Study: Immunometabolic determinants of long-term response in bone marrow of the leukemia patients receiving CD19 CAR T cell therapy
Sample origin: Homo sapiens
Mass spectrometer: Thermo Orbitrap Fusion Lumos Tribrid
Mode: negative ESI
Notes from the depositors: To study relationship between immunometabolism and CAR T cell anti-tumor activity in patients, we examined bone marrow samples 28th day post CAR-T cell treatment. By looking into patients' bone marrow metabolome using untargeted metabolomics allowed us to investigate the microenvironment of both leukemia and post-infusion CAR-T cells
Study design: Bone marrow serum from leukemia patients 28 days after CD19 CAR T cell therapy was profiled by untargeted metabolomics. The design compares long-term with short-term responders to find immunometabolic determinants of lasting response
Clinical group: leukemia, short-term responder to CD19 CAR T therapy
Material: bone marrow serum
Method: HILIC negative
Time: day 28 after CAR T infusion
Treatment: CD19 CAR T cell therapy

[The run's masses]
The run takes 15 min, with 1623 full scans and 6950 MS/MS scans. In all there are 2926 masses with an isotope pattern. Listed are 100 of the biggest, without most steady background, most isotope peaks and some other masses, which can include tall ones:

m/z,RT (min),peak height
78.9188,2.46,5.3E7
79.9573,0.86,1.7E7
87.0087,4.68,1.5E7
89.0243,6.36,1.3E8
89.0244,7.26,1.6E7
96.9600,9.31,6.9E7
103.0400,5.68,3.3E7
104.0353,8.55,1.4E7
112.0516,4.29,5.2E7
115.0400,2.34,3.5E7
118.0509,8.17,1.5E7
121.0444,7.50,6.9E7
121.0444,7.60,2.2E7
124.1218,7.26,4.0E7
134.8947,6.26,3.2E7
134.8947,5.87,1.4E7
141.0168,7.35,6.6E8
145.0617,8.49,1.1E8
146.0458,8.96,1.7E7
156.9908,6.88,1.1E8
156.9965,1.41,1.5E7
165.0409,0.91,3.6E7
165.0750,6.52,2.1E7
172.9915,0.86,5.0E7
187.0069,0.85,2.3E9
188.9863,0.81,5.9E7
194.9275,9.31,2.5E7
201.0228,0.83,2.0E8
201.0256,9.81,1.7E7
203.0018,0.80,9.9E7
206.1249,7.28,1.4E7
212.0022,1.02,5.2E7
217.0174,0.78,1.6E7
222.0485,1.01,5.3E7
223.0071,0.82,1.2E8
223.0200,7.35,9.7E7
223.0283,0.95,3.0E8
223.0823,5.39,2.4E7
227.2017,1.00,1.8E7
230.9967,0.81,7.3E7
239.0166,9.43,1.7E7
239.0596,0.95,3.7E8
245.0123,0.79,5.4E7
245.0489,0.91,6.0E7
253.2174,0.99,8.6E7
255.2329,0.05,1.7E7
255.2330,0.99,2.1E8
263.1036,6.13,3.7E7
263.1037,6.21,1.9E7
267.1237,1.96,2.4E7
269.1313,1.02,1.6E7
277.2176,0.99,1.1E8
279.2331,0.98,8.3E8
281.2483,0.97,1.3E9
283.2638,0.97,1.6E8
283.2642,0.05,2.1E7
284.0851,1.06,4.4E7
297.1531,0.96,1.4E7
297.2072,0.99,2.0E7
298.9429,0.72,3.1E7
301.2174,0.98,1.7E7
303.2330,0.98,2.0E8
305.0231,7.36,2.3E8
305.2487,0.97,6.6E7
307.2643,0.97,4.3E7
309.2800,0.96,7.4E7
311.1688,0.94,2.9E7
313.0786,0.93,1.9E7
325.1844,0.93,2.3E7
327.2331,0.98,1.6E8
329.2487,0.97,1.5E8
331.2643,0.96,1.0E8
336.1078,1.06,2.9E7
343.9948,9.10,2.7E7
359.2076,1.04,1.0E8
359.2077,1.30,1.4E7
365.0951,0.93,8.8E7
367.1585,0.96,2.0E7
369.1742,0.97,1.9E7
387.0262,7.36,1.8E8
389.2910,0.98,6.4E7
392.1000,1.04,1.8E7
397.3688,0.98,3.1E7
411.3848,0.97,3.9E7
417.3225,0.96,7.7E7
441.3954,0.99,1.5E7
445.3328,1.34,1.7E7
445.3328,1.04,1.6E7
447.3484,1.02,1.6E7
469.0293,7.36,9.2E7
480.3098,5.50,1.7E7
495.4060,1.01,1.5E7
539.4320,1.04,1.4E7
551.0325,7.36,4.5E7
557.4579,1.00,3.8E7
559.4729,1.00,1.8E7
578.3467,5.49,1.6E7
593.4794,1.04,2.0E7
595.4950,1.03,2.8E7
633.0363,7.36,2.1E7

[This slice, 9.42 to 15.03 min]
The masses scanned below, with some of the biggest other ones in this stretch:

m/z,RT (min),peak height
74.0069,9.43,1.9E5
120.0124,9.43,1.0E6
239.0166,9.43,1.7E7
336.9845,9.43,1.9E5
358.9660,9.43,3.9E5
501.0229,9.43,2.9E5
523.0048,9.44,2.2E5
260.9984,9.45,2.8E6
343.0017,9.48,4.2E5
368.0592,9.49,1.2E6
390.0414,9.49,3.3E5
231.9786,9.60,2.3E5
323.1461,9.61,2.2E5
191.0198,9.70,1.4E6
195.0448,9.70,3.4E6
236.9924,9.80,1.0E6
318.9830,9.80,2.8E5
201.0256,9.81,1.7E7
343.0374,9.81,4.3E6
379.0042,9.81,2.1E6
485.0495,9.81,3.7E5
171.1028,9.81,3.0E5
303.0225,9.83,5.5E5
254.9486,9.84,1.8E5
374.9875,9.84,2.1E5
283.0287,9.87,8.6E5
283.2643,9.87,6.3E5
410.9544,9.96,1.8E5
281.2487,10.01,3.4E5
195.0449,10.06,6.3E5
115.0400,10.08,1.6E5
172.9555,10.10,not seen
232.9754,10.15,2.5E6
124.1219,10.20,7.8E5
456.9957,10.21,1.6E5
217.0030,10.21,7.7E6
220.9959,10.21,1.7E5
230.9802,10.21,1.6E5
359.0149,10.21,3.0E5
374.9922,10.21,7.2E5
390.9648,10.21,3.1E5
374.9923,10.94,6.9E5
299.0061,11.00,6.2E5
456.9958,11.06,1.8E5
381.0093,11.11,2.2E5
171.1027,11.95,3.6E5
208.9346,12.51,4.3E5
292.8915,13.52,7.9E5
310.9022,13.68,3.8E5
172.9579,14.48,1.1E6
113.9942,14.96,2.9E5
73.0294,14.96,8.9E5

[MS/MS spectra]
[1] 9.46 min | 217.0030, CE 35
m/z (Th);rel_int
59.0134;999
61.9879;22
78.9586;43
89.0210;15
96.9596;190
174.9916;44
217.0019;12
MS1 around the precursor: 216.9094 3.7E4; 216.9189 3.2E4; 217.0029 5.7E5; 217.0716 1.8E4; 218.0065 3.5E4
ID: Reads as inorganic or metal-containing ion. This scan alone may not settle the call. Confidence 0.78.

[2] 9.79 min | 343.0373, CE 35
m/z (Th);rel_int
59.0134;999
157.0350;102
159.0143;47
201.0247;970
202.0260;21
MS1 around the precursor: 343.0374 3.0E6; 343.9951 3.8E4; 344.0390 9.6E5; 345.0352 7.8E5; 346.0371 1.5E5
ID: Fragments with one fitting formula: 59.0134 C2H3O2-. Formula candidates: C14H10F3N2O3S- 0.28.

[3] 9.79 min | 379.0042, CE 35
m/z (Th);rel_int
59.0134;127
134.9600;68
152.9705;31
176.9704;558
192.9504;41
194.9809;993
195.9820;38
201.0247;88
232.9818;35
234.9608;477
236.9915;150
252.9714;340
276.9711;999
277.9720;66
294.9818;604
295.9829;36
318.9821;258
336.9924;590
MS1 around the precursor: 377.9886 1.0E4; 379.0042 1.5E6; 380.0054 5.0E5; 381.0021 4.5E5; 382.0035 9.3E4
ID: Reads as inorganic or metal-containing ion. Confidence 0.80.

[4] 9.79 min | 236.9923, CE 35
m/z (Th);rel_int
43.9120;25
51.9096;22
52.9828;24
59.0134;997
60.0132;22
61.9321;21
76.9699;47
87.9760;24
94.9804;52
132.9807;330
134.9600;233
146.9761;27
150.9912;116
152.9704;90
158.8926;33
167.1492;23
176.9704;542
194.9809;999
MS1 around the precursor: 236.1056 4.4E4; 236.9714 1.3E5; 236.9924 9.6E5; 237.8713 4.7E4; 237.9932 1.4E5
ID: Reads as inorganic or metal-containing ion. Confidence 0.80.

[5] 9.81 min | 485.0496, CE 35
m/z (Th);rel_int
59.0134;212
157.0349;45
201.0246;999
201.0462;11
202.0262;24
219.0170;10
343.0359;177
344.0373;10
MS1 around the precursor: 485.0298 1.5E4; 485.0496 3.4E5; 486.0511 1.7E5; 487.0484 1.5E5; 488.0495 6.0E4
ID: Fragments with one fitting formula: 59.0134 C2H3O2-.

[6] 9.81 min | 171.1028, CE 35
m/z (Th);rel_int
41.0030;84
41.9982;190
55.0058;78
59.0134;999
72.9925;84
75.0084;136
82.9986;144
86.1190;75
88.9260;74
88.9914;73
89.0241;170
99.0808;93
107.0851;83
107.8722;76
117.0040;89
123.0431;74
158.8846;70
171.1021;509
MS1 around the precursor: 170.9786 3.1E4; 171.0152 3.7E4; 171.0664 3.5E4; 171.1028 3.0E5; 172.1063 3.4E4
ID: Ion C9H15O3-, likely [M-H]- of C9H16O3; structure open. Confidence 0.81.
Annotated peaks: 41.0030: C2HO- (C7H14O2 lost); 59.0134: C2H3O2- (C7H12O lost); 72.9925: C2HO3- (C7H14 lost); 75.0084: C2H3O3- (C7H12 lost); 89.0241: C3H5O3- (C6H10 lost); 99.0808: C6H11O- (C3H4O2 lost); 171.1021: C9H15O3- precursor

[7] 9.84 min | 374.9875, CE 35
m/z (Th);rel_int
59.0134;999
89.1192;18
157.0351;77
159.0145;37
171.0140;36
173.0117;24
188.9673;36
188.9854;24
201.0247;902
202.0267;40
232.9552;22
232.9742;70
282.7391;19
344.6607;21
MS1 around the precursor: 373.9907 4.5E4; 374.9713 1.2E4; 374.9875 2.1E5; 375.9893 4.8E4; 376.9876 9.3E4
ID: Fragments with one fitting formula: 59.0134 C2H3O2-. Formula candidates: C9H11O14S- 0.27.

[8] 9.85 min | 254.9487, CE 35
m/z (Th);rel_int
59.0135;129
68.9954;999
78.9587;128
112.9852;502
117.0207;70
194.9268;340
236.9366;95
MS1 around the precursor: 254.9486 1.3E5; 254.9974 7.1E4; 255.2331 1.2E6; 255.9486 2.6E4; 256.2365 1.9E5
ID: Reads as inorganic or metal-containing ion. Confidence 0.80. The spectrum may be mixed.

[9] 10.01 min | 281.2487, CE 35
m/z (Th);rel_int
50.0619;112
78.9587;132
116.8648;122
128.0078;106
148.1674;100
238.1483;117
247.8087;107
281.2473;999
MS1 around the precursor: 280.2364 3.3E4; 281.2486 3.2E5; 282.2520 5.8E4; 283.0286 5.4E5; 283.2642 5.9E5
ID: Tentative composition C18H33O2-.

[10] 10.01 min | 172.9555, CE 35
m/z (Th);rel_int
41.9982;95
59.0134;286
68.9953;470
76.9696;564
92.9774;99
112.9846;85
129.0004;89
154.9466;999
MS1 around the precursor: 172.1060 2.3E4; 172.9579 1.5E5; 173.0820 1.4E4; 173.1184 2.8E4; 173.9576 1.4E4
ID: Tentative composition C2H5O5S2-. Confidence 0.66.
Annotated peaks: 59.0134: C2H3O2- (H2O3S2 lost); 76.9696: CHO2S- (CH4O3S lost); 154.9466: C2H3O4S2- (H2O lost)

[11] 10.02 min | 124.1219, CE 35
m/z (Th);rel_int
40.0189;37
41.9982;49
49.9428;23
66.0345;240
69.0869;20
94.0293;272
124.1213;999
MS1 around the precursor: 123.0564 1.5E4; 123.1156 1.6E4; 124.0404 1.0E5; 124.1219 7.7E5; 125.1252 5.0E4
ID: No annotation.

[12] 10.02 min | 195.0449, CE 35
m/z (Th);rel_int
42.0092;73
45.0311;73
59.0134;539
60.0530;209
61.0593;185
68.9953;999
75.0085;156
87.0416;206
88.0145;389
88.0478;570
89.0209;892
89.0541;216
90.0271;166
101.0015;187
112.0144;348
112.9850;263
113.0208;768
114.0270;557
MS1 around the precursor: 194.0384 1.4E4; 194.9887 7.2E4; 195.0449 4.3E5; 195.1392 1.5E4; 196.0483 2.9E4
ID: Fragments with one fitting formula: 75.0085 C2H3O3-, 59.0134 C2H3O2-.

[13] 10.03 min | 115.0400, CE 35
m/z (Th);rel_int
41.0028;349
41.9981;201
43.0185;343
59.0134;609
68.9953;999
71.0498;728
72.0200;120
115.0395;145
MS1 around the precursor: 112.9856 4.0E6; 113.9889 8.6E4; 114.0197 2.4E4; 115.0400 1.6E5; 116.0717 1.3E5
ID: Ion formula C5H7O3-; adduct and structure open. Confidence 1.00.
Annotated peaks: 41.0028: C2HO- (C3H6O2 lost); 43.0185: C2H3O- (C3H4O2 lost); 59.0134: C2H3O2- (C3H4O lost); 71.0498: C4H7O- (CO2 lost); 115.0395: C5H7O3- precursor

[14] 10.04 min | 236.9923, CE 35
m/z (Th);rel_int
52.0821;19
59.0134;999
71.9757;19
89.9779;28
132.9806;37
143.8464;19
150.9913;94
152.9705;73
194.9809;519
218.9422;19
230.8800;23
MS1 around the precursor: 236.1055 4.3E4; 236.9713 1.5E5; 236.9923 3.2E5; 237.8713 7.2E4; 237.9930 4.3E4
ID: Reads as inorganic or metal-containing ion. Confidence 0.80.

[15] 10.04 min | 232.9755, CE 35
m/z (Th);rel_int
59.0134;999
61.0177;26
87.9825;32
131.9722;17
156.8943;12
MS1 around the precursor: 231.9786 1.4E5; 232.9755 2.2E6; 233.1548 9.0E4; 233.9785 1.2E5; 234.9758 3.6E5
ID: Fragments with one fitting formula: 59.0134 C2H3O2-. Formula candidates: C7H5O7S- 0.43.

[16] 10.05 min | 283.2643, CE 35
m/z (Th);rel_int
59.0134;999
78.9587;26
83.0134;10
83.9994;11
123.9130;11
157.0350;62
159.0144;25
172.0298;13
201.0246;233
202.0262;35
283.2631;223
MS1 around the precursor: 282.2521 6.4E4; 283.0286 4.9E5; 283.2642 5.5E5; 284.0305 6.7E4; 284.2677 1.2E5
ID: Ion C18H35O2-, likely [M-H]- of C18H36O2; structure open. Confidence 0.89.
Annotated peaks: 59.0134: C2H3O2-; 283.2631: C18H35O2- precursor
Chance of each structure for C18H36O2 [M-H]-: stearic acid, CCCCCCCCCCCCCCCCCC(=O)O 21%; Palmityl acetate, CCCCCCCCCCCCCCCCOC(C)=O 7%; other 72%

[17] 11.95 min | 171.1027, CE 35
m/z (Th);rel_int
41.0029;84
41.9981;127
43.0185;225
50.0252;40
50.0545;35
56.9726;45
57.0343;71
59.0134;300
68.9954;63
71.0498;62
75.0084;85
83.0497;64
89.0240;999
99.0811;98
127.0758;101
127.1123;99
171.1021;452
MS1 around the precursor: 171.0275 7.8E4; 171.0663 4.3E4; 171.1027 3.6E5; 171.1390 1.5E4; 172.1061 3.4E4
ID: [M-H]- of C9H16O3, probably 3-Hexenyl lactate, CCC=CCCOC(=O)C(C)O. Confidence 0.71.
Annotated peaks: 41.0029: C2HO- (C7H14O2 lost); 43.0185: C2H3O- (C7H12O2 lost); 57.0343: C3H5O- (C6H10O2 lost); 59.0134: C2H3O2- acetate or sugar cross-ring ion; 71.0498: C4H7O- (C5H8O2 lost); 75.0084: C2H3O3- (C7H12 lost); 83.0497: C5H7O- (C4H8O2 lost); 89.0240: C3H5O3- (C6H10 lost); 99.0811: C6H11O- (*OCCC=CCC); 127.0758: C7H11O2- (C2H4O lost); 127.1123: C8H15O- (CO2 lost); 171.1021: C9H15O3- precursor
Chance of each structure for C9H16O3 [M-H]-: 3-Hexenyl lactate, CCC=CCCOC(=O)C(C)O 71%; other 29%

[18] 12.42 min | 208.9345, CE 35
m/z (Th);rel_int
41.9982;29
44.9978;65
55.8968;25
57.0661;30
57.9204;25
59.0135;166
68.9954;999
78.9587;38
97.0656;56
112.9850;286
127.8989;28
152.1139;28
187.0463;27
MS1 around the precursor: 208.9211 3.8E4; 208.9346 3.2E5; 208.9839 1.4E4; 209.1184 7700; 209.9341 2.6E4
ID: No annotation.

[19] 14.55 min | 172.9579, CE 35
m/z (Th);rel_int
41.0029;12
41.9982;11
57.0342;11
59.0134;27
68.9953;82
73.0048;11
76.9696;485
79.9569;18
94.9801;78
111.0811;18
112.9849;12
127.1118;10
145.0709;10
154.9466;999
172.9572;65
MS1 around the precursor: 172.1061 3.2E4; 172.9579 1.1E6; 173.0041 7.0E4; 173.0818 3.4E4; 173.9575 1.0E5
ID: Reads as inorganic or metal-containing ion. Confidence 0.80.

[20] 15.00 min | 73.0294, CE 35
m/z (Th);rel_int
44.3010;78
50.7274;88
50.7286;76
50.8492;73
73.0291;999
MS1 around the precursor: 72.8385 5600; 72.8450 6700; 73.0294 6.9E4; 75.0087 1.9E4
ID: Tentative composition C3H5O2-. May be an in-source fragment.

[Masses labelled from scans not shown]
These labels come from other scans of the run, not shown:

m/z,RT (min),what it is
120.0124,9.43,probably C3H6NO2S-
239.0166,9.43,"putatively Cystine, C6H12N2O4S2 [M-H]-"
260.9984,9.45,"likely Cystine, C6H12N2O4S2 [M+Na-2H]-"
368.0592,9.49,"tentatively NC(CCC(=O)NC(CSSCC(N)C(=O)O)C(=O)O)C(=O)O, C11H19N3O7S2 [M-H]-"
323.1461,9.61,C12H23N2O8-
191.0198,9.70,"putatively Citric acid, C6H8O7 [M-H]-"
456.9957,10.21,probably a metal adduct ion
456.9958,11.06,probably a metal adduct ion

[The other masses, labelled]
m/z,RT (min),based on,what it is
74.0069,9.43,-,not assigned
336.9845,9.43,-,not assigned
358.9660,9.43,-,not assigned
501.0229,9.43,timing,probably [2M+Na-2H]- of the molecule that gives 239.0166 (putatively Cystine)
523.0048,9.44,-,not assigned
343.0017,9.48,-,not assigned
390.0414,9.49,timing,probably [M+Na-2H]- of the molecule that gives 368.0592 (tentatively NC(CCC(=O)NC(CSSCC(N)C(=O)O)C(=O)O)C(=O)O)
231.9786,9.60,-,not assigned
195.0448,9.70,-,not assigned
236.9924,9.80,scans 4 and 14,probably an inorganic or metal-containing ion
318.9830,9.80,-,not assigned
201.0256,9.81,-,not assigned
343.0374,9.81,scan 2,not assigned
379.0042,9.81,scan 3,probably an inorganic or metal-containing ion
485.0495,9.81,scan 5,not assigned
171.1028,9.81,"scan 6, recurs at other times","probably C9H16O3 [M-H]- (perhaps background, or a peak's tail)"
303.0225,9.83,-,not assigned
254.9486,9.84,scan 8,probably an inorganic or metal-containing ion
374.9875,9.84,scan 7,not assigned
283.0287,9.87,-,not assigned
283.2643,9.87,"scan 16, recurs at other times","probably C18H36O2 [M-H]- (perhaps background, or a peak's tail)"
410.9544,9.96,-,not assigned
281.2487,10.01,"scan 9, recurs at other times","tentatively C18H33O2- (perhaps background, or a peak's tail)"
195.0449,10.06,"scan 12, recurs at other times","not assigned (perhaps background, or a peak's tail)"
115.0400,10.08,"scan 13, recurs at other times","C5H7O3- (perhaps background, or a peak's tail)"
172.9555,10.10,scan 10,"tentatively C2H5O5S2- (not in the survey scan, so doubtful)"
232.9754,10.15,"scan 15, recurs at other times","not assigned (perhaps background, or a peak's tail)"
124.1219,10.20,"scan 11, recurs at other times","not assigned (perhaps background, or a peak's tail)"
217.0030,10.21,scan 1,probably an inorganic or metal-containing ion
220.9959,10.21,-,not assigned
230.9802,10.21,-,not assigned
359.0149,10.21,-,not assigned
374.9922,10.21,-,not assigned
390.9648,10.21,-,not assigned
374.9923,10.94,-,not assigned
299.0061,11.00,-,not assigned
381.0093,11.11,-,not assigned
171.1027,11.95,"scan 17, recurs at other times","likely 3-Hexenyl lactate, C9H16O3 [M-H]- (perhaps background, or a peak's tail)"
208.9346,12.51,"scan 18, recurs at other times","not assigned (perhaps background, or a peak's tail)"
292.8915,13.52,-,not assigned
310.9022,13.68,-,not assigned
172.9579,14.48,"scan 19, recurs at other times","probably an inorganic or metal-containing ion (perhaps background, or a peak's tail)"
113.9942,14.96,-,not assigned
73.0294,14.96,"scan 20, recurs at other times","tentatively C3H5O2- (perhaps background, or a peak's tail)"

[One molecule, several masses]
- At 9.43 min, 2 masses probably come from one molecule, putatively Cystine (C6H12N2O4S2): 239.0166 [M-H]- and 501.0229 [2M+Na-2H]-.
- At 9.49 min, 2 masses probably come from one molecule, tentatively NC(CCC(=O)NC(CSSCC(N)C(=O)O)C(=O)O)C(=O)O (C11H19N3O7S2): 368.0592 [M-H]- and 390.0414 [M+Na-2H]-.